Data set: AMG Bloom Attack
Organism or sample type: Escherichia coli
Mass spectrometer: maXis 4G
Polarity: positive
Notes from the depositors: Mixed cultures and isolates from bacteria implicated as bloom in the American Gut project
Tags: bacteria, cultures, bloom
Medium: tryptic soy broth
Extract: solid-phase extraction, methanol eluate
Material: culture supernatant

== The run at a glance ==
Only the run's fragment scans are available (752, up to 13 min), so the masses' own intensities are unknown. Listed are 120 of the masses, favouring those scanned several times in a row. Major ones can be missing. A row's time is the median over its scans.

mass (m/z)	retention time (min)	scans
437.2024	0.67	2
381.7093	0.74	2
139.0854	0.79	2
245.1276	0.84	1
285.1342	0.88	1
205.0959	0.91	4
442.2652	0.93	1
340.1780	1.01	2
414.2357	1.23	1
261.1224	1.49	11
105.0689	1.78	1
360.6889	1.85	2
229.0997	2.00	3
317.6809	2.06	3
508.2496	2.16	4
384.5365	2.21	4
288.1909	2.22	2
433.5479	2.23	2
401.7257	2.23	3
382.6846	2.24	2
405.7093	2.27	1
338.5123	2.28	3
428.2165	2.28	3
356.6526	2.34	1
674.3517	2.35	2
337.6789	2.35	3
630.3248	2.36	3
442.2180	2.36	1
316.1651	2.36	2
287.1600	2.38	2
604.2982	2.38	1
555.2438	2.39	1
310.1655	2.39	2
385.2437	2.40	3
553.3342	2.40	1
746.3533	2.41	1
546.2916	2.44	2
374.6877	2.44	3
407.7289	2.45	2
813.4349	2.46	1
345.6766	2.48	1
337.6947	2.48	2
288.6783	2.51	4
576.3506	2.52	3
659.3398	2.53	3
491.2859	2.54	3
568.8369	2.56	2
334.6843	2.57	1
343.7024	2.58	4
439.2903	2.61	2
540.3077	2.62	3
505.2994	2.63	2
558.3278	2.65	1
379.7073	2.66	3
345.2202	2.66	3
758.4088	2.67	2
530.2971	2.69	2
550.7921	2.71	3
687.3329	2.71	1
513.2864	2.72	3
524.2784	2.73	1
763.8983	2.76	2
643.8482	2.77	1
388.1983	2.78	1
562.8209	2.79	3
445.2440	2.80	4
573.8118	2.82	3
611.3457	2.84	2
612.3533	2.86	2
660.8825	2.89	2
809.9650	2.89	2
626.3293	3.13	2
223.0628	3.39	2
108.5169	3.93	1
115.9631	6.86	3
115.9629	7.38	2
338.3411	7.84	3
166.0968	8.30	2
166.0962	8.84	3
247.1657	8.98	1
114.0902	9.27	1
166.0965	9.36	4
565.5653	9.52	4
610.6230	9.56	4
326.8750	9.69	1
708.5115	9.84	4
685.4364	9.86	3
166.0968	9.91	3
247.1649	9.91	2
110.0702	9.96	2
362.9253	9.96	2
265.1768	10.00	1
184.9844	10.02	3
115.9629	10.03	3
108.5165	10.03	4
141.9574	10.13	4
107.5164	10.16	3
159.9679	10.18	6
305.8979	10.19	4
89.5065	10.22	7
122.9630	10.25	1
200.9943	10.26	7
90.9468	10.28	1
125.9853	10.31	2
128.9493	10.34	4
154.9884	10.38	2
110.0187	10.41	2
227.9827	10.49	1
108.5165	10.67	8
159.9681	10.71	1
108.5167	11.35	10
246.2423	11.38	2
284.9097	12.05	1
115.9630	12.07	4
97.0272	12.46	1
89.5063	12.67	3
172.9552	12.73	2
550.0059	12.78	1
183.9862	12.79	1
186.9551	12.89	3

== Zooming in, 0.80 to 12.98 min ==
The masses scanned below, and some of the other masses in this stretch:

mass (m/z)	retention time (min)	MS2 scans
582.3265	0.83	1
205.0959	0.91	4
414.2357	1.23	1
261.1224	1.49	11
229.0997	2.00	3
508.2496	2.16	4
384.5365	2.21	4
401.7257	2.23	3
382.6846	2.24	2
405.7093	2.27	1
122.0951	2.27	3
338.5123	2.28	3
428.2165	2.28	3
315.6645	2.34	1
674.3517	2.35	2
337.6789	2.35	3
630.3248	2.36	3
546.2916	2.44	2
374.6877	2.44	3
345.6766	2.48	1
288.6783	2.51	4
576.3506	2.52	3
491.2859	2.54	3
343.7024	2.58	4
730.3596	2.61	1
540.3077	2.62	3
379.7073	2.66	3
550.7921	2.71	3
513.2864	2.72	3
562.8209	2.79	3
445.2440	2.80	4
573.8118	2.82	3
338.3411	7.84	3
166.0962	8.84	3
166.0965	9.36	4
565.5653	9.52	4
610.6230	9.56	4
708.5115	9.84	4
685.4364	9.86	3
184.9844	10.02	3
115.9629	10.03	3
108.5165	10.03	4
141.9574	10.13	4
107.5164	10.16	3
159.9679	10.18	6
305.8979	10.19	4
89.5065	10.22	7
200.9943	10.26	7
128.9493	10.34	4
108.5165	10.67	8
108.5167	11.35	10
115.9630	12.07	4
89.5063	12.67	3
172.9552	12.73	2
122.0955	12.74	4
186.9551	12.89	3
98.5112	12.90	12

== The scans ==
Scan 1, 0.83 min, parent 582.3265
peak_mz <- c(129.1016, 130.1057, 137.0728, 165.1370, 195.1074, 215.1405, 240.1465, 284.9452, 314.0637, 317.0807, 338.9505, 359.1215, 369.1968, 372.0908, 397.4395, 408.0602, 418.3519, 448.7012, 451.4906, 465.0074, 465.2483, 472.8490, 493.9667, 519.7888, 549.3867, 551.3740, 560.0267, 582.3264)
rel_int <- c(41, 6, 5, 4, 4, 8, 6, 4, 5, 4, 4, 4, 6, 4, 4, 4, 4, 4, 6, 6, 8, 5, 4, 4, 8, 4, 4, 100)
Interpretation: C26H44N7O8+; most likely C26H43N7O8 as [M+H]+. No structure assigned. Class: Polypeptides. A better scan would help confirm this.
Annotated peaks:
582.3264: C26H44N7O8+ (precursor)
418.3519: C24H44N5O+
372.0908: C11H14N7O8+
369.1968: C13H29N4O8+
359.1215: C13H19N4O8+
195.1074: C5H15N4O4+
165.1370: C10H17N2+
129.1016: C6H13N2O+

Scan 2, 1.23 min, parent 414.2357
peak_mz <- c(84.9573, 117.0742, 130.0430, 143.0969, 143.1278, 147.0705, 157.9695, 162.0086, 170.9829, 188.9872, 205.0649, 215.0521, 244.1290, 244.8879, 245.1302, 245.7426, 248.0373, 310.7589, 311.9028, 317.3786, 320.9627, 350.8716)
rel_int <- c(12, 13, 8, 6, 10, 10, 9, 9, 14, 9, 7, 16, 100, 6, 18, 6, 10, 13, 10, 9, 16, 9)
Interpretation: C18H32N5O6+; most likely C18H31N5O6 as [M+H]+. No structure assigned. Class: Polypeptides. A better scan would help confirm this.
Annotated peaks:
244.1290: C10H18N3O4+
205.0649: C15H9O+
143.1278: C6H15N4+
Ranked candidates for C18H31N5O6 [M+H]+:
CCC(C)C(NC(=O)CN)C(=O)N1CCCC1C(=O)NC(CCC(N)=O)C(=O)O (in silico), p=10%
CC(C)CC(NC(=O)CN)C(=O)N1CCCC1C(=O)NC(CCC(N)=O)C(=O)O (in silico), p=4%
none of these, p=86%

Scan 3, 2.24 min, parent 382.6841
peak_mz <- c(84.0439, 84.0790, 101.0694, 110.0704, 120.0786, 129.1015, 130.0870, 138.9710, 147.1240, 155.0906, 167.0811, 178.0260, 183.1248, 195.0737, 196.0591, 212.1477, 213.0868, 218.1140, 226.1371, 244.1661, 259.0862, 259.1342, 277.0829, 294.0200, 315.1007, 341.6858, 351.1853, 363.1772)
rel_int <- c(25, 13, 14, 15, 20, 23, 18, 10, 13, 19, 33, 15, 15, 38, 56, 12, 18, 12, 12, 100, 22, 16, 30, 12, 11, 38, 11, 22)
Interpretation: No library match. Formula: undetermined. Low-mass fragments fit 147.1240 C5H15N4O+, 101.0694 C4H9N2O+, 84.0790 C5H10N+.

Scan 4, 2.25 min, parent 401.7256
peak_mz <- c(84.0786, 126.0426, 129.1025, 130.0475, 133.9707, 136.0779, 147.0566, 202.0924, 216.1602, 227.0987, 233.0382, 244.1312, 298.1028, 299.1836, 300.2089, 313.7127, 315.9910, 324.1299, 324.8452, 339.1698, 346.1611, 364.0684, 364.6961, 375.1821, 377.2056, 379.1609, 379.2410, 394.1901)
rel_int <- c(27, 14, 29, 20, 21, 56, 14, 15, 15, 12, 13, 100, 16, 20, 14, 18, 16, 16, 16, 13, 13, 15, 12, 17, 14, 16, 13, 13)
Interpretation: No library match. Formula: undetermined.

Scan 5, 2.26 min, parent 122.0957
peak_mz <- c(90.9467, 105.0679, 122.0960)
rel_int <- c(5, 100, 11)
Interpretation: Composition C8H12N+; not identified further. A better scan would help confirm this.

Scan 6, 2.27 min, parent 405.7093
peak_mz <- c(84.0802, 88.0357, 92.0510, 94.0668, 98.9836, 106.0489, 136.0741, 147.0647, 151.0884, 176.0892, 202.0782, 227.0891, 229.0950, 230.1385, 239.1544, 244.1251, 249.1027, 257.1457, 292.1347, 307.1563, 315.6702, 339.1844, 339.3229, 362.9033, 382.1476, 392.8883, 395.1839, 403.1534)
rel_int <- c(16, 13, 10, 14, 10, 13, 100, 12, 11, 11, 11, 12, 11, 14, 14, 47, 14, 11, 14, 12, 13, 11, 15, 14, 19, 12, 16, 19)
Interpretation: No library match. Formula: undetermined. Low-mass fragments fit 106.0489 C3H8NO3+, 84.0802 C5H10N+. Possible markers: 84.0802 (lysine or pipecolate immonium).

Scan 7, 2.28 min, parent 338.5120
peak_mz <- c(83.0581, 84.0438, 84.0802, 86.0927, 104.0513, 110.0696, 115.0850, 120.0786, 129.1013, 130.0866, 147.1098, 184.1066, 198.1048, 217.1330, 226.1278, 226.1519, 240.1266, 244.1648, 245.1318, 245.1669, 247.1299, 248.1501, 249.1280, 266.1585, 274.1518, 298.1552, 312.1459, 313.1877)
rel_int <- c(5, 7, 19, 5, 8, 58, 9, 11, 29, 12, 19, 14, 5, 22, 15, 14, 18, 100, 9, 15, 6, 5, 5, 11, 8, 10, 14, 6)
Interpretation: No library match. Formula: undetermined. Low-mass fragments fit 115.0850 C5H11N2O+, 84.0802 C5H10N+. Possible markers: 84.0802 (lysine or pipecolate immonium).

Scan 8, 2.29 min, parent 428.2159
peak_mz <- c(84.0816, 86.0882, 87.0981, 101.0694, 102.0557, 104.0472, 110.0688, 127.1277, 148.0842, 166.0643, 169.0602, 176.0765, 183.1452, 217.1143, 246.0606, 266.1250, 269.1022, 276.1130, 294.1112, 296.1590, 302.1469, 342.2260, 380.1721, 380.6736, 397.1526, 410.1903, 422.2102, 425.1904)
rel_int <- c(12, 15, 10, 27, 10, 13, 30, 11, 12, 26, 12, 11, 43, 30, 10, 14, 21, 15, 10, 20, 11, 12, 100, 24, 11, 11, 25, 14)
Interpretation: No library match. Formula: undetermined. Low-mass fragments fit 102.0557 C4H8NO2+, 101.0694 C4H9N2O+, 84.0816 C5H10N+.

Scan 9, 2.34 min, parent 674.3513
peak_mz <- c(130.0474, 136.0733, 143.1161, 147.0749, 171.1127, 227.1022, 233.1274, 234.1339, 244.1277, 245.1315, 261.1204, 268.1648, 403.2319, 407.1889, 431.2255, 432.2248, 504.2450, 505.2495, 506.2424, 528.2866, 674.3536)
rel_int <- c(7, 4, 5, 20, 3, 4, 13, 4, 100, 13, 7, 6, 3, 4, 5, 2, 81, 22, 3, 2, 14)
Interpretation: [M+H]+ of C32H47N7O9; a weak lead is CC(N)C(=O)NC(C(=O)N1CCCC1C(=O)NC(Cc1ccc(O)cc1)C(=O)N1CCCC1C(=O)NC(CCC(N)=O)C(=O)O)C(C)C or something close to it.
Annotated peaks:
674.3536: C32H48N7O9+ (precursor)
268.1648: C13H22N3O3+
233.1274: C13H17N2O2+

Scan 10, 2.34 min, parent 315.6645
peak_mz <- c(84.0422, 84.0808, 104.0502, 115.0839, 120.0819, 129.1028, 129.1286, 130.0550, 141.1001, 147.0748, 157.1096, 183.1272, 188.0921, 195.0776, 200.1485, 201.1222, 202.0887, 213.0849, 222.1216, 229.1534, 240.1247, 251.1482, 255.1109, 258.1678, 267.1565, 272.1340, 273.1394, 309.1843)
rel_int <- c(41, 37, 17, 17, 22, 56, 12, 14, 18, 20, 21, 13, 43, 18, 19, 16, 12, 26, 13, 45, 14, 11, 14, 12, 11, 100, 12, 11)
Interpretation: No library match. Formula: undetermined. Low-mass fragments fit 84.0808 C5H10N+. Possible markers: 84.0808 (lysine or pipecolate immonium).

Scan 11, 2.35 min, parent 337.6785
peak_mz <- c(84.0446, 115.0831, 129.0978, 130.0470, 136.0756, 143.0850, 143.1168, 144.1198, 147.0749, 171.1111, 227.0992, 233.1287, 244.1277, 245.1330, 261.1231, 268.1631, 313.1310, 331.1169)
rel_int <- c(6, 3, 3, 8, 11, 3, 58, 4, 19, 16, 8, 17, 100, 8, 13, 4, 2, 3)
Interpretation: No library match. Formula: undetermined. Low-mass fragments fit 84.0446 C4H6NO+.

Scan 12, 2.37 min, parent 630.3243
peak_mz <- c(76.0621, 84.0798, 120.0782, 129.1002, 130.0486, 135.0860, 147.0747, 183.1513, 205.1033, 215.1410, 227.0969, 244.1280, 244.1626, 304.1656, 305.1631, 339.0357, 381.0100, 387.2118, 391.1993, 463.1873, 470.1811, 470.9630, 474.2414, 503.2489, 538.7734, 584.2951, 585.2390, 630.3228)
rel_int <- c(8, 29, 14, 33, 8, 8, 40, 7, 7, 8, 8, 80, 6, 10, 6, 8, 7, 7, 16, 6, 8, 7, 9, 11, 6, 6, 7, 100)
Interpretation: C30H44N7O8+; most likely C30H43N7O8 as [M+H]+. No structure assigned. A better scan would help confirm this.
Annotated peaks:
630.3228: C30H44N7O8+ (precursor)
503.2489: C25H35N4O7+
304.1656: C16H22N3O3+
227.0969: C5H15N4O6+
130.0486: C5H8NO3+
84.0798: C5H10N+
Ranked candidates for C30H43N7O8 [M+H]+:
NCCCCC(NC(=O)C1CCC(=O)N1)C(=O)NC(Cc1ccccc1)C(=O)N1CCCC1C(=O)NC(CCC(N)=O)C(=O)O (in silico), p=17%
none of these, p=83%

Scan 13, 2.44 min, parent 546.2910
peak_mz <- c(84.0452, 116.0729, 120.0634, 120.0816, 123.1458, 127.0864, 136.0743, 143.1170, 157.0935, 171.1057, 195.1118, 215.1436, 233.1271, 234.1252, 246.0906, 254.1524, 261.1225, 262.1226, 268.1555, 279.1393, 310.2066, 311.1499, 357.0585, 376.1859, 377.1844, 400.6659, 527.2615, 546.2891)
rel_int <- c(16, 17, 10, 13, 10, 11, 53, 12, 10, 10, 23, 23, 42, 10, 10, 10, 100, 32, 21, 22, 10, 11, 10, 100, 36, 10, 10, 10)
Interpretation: C27H40N5O7+; most likely C27H39N5O7 as [M+H]+. No structure assigned. Class: Polypeptides. A better scan would help confirm this.
Annotated peaks:
546.2891: C27H40N5O7+ (precursor)
377.1844: C18H25N4O5+
310.2066: C11H28N5O5+
279.1393: C19H19O2+
262.1226: C18H16NO+
261.1225: C14H17N2O3+
254.1524: C17H20NO+
246.0906: C17H12NO+
233.1271: C13H17N2O2+
215.1436: C15H19O+
195.1118: C10H15N2O2+
143.1170: C7H15N2O+
136.0743: C8H10NO+
127.0864: C6H11N2O+
120.0816: C8H10N+
84.0452: C4H6NO+

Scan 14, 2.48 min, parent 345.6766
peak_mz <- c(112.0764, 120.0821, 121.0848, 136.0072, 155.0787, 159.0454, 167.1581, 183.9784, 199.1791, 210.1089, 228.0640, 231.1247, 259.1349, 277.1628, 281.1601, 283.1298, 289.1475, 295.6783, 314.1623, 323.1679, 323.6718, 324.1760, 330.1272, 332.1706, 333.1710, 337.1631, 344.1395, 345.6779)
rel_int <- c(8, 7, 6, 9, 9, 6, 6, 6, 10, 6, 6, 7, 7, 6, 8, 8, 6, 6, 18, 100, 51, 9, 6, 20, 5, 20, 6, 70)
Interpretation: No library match. Formula: undetermined. Low-mass fragments fit 121.0848 C5H13O3+.

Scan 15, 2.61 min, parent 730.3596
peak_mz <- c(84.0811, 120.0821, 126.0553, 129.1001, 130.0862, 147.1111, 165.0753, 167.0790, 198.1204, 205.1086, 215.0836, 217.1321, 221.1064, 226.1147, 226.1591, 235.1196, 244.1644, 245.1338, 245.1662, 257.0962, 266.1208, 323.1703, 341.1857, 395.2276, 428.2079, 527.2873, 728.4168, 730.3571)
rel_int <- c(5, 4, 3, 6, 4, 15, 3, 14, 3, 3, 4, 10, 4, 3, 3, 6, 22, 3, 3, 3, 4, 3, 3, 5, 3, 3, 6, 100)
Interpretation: C35H52N7O8S+; most likely C35H51N7O8S as [M+H]+. No structure assigned. A better scan would help confirm this.
Annotated peaks:
730.3571: C35H52N7O8S+ (precursor)
244.1644: C11H22N3O3+
226.1591: C16H20N+
226.1147: C5H16N5O5+
217.1321: C13H17N2O+
130.0862: C6H12NO2+
126.0553: C6H8NO2+
120.0821: C8H10N+
84.0811: C5H10N+
Ranked candidates:
CSCCC(NC(=O)C(N)CCC(=O)O)C(=O)N1CCCC1C(=O)NC(Cc1ccccc1)C(=O)N1CCCC1C(=O)NC(CCCCN)C(=O)O as [M+H-H2O]+, p=9%
CSCCC(NC(=O)C1CCC(=O)N1)C(=O)N1CCCC1C(=O)NC(Cc1ccccc1)C(=O)N1CCCC1C(=O)NC(CCCCN)C(=O)O as [M+H]+ (in silico), p=8%
none of these, p=83%

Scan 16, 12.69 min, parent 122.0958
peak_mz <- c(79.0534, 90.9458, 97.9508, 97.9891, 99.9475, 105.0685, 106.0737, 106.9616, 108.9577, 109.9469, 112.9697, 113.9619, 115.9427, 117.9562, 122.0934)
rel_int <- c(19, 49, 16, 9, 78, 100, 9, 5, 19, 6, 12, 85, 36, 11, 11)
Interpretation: Composition C8H12N+; not identified further. Some main peaks are unassigned, so the spectrum may be mixed.

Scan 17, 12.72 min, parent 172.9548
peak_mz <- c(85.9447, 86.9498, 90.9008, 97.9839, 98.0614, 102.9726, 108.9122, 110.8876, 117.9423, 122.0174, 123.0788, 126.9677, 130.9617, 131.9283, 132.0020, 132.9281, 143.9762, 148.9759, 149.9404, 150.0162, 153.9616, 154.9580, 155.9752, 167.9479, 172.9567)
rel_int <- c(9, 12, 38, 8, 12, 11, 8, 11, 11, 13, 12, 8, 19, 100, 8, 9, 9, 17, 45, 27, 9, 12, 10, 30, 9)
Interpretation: Reads as inorganic or metal-containing ion. A better scan would help confirm this.

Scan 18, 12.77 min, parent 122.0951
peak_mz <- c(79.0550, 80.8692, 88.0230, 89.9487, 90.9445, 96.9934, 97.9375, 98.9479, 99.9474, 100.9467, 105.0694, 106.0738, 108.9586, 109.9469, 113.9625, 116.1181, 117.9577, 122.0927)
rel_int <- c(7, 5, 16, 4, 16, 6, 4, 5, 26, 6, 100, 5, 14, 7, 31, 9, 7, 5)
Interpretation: Composition C8H12N+; not identified further. Some main peaks are unassigned, so the spectrum may be mixed.

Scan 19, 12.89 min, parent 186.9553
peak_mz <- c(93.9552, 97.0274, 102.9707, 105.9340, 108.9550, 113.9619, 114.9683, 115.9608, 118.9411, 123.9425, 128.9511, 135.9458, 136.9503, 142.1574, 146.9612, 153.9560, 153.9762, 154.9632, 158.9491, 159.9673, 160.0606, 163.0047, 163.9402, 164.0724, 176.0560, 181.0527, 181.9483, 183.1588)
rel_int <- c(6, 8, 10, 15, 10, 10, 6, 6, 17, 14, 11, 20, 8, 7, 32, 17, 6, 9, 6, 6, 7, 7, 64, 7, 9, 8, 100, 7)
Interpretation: Reads as inorganic or metal-containing ion. A better scan would help confirm this.

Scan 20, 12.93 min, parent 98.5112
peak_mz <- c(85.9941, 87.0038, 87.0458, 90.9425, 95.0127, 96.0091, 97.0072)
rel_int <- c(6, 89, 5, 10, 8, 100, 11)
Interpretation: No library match. Formula: undetermined.

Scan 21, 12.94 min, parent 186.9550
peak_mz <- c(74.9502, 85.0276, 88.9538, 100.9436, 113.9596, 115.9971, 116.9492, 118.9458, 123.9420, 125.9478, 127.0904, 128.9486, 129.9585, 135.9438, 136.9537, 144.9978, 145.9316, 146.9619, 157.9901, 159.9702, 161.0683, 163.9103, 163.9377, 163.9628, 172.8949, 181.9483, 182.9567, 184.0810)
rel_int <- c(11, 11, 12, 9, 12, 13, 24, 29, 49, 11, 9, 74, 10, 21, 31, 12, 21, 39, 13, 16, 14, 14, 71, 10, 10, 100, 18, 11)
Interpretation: Reads as inorganic or metal-containing ion. A better scan would help confirm this.

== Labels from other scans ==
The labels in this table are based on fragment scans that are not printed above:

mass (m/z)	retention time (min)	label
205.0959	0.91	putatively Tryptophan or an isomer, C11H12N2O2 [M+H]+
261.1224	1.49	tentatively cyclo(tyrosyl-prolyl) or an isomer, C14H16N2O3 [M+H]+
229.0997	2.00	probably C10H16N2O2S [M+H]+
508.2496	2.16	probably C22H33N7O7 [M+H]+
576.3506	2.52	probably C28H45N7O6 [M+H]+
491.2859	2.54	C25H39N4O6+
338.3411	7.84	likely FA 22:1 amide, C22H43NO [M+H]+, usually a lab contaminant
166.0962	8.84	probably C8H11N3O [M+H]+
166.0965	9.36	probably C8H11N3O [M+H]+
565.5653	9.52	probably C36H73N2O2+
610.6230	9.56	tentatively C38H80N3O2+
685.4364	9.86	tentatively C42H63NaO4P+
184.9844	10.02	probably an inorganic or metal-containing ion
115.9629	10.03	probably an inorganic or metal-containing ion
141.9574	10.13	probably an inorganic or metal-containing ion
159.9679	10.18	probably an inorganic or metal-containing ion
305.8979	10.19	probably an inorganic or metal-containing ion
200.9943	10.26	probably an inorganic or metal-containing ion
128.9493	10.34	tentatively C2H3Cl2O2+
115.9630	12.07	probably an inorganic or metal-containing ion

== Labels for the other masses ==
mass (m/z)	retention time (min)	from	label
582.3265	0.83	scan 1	probably C26H43N7O8 [M+H]+
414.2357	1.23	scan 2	probably C18H31N5O6 [M+H]+
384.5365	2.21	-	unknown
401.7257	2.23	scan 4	unknown
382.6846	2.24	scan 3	unknown
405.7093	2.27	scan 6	unknown
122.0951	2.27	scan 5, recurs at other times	probably C8H12N+ (perhaps background, or a peak's tail)
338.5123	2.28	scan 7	unknown
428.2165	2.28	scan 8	unknown
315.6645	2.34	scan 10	unknown
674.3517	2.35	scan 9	tentatively CC(N)C(=O)NC(C(=O)N1CCCC1C(=O)NC(Cc1ccc(O)cc1)C(=O)N1CCCC1C(=O)NC(CCC(N)=O)C(=O)O)C(C)C or an isomer, C32H47N7O9 [M+H]+
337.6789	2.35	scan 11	unknown
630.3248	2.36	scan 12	probably C30H43N7O8 [M+H]+
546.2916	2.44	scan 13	probably C27H39N5O7 [M+H]+
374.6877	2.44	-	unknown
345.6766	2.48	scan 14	unknown
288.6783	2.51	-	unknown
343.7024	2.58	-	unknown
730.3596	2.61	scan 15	probably C35H51N7O8S [M+H]+
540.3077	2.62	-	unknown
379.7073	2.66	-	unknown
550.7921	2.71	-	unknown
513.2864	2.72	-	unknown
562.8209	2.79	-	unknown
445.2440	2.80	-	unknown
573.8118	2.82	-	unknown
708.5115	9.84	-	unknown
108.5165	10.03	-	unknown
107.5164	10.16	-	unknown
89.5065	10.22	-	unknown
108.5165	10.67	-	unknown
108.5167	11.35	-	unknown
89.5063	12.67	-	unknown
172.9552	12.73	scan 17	probably an inorganic or metal-containing ion
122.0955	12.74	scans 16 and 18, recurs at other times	probably C8H12N+ (the spectrum may be mixed) (perhaps background, or a peak's tail)
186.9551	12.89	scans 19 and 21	probably an inorganic or metal-containing ion
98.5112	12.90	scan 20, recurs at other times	unknown (perhaps background, or a peak's tail)